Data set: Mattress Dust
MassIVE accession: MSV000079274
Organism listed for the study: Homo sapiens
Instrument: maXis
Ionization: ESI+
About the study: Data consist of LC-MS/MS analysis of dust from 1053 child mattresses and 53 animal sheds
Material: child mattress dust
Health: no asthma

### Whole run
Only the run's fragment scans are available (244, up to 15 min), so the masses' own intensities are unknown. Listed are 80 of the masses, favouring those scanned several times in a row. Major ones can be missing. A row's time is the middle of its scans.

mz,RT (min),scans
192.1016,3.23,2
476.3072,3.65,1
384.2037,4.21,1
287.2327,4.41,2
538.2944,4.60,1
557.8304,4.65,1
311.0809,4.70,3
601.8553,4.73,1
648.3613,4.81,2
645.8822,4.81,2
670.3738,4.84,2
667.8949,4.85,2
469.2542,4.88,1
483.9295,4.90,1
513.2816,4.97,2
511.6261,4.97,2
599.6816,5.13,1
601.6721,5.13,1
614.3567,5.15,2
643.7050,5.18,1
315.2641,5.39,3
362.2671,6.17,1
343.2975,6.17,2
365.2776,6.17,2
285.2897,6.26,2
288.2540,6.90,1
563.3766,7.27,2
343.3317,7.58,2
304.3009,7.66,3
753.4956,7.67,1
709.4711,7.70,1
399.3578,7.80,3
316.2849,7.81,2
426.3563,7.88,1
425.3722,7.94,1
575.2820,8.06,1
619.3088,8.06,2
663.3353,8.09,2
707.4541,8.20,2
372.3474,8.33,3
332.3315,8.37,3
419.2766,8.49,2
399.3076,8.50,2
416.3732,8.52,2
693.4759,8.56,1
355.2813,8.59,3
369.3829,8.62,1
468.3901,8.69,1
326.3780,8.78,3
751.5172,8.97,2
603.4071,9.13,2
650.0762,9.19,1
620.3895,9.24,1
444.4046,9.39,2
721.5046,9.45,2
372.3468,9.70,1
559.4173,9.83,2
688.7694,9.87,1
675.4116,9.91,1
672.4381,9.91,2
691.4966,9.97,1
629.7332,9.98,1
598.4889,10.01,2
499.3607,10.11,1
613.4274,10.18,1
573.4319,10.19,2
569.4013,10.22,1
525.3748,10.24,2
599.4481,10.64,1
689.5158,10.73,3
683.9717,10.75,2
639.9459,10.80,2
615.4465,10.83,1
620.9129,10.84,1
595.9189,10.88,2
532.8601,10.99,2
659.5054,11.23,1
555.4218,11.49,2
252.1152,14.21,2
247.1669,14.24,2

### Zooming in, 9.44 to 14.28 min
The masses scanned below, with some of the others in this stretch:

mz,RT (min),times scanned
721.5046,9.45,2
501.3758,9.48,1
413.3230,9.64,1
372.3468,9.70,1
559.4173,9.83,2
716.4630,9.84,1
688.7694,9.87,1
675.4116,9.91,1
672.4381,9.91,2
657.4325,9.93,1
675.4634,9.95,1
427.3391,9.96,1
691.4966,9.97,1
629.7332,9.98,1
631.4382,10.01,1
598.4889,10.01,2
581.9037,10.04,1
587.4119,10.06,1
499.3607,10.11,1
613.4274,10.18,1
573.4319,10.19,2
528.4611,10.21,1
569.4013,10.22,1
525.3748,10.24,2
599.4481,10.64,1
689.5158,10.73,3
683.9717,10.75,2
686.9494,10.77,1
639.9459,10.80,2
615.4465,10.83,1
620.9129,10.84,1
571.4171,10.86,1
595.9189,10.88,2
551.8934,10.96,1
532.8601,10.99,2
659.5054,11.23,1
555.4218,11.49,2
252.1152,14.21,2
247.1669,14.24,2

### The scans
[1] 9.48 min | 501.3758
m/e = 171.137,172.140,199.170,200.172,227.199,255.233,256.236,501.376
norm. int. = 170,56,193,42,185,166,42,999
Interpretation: Ion C26H54NaO7+, likely [M+Na]+ of C26H54O7; structure open. Class: Organooxygen compounds. Another ion of the same compound would help confirm this.

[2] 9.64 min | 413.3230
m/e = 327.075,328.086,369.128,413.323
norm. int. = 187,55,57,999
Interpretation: The ion is C22H46NaO5+. Another ion of the same compound would help confirm this.

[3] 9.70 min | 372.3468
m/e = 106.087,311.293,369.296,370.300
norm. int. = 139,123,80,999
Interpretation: The ion is C22H46NO3+. A better scan would help confirm this. Some main peaks are unassigned, so the spectrum may be mixed.

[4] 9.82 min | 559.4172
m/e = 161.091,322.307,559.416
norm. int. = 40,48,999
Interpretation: Ion formula probably C29H60NaO8+. A better scan would help confirm this.

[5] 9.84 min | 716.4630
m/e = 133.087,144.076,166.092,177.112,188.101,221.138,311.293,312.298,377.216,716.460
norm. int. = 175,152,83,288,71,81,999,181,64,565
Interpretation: [M+NH4]+ of C34H66O12S; probably CCCCCCCCC=CCCCCCCCCOCCOCCOCCOCCOCCOCCOCCOC(=O)CS(=O)(=O)O or a near isomer. A better scan would help confirm this.

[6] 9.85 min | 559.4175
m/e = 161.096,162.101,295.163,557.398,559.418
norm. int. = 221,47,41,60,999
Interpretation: Ion formula probably C29H60NaO8+. Class: Organooxygen compounds. A better scan would help confirm this.
Chance of each structure for C29H60O8 [M+Na]+: CCCCCCCCCCCCCOCCOCCOCCOCCOCCOCCOCCOCC (0.23); CCCCCCCCCCCCCCCOCCOCCOCCOCCOCCOCCOCCO (0.09); something else (0.68)

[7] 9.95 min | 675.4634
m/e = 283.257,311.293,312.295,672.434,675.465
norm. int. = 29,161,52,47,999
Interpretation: [M+Na]+ of C34H68O11; a weak lead is CCCCCCCCCCCCCCCC(=O)OCCOCCOCCOCCOCCOCCOCCOCCOCCO or something close to it. Class: Fatty Acyls. Another ion of the same compound would help confirm this.

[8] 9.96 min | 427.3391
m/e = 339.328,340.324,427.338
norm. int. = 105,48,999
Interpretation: [M+Na]+ of C23H48O5; a weak lead is 2-[2-[2-(2-pentadecoxyethoxy)ethoxy]ethoxy]ethanol, CCCCCCCCCCCCCCCOCCOCCOCCOCCO or something close to it. Class: Organooxygen compounds. Another ion of the same compound would help confirm this.

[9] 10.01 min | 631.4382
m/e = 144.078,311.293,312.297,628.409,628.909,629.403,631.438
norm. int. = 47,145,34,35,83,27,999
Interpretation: [M+Na]+ of C32H64O10; probably CCCCCCCCCCCCCCCC(=O)OCCOCCOCCOCCOCCOCCOCCOCCO or a near isomer. Class: Fatty Acyls. Another ion of the same compound would help confirm this.

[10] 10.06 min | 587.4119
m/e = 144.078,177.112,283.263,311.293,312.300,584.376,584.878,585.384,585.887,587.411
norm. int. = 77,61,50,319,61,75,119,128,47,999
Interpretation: [M+Na]+ of C30H60O9; a weak lead is CCCCCCCCCCCCCCCC(=O)OCCOCCOCCOCCOCCOCCOCCO or something close to it. Class: Fatty Acyls. Another ion of the same compound would help confirm this.

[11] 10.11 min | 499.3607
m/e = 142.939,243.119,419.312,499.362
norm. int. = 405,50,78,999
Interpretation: Ion formula probably C26H52NaO7+. A better scan would help confirm this.

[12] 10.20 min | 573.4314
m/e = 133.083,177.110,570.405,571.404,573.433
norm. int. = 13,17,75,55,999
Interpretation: Ion formula probably C30H62NaO8+. Another ion of the same compound would help confirm this.

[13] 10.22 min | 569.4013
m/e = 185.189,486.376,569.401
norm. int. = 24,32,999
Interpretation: Ion formula probably C30H58NaO8+. Another ion of the same compound would help confirm this.

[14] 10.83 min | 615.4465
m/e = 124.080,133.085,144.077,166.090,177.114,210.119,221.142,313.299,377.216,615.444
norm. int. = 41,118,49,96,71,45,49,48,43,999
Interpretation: Ion formula probably C32H64NaO9+. Another ion of the same compound would help confirm this.

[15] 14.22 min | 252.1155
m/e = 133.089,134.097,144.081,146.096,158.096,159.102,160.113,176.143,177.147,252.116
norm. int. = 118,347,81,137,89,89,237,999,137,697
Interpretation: Ranked ion formulas (unconfirmed): C12H18N3OS+ 0.31; C14H19ClNO+ 0.11.

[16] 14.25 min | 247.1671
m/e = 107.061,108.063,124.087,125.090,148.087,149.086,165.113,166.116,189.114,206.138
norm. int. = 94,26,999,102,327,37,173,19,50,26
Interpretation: Ion formula probably C12H19N6+.

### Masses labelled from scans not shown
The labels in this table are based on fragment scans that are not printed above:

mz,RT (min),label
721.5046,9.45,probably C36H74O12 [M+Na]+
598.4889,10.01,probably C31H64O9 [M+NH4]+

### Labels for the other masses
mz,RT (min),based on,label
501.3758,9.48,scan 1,probably C26H54O7 [M+Na]+
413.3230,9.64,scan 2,probably C22H46NaO5+
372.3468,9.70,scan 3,probably C22H46NO3+ (the spectrum may be mixed)
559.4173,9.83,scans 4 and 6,tentatively C29H60NaO8+
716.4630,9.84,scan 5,"likely CCCCCCCCC=CCCCCCCCCOCCOCCOCCOCCOCCOCCOCCOC(=O)CS(=O)(=O)O or an isomer, C34H66O12S [M+NH4]+, usually a lab contaminant"
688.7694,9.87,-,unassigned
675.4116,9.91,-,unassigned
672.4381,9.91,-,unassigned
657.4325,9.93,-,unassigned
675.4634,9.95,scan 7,"tentatively CCCCCCCCCCCCCCCC(=O)OCCOCCOCCOCCOCCOCCOCCOCCOCCO or an isomer, C34H68O11 [M+Na]+, usually a lab contaminant"
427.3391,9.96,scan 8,"tentatively 2-[2-[2-(2-pentadecoxyethoxy)ethoxy]ethoxy]ethanol or an isomer, C23H48O5 [M+Na]+, usually a lab contaminant"
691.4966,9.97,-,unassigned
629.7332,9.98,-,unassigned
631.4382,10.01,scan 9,"likely CCCCCCCCCCCCCCCC(=O)OCCOCCOCCOCCOCCOCCOCCOCCO or an isomer, C32H64O10 [M+Na]+, usually a lab contaminant"
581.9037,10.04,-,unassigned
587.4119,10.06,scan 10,"tentatively CCCCCCCCCCCCCCCC(=O)OCCOCCOCCOCCOCCOCCOCCO or an isomer, C30H60O9 [M+Na]+, usually a lab contaminant"
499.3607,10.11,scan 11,tentatively C26H52NaO7+
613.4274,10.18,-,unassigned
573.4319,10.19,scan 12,tentatively C30H62NaO8+
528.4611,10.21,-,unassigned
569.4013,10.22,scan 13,tentatively C30H58NaO8+
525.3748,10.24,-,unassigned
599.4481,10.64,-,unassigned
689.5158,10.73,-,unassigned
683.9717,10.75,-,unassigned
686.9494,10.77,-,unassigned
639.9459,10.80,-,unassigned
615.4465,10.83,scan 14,tentatively C32H64NaO9+
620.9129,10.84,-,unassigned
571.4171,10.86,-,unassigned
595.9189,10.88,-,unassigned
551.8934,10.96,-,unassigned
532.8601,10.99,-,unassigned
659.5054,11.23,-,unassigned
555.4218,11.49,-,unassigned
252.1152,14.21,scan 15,unassigned
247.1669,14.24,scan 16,tentatively C12H19N6+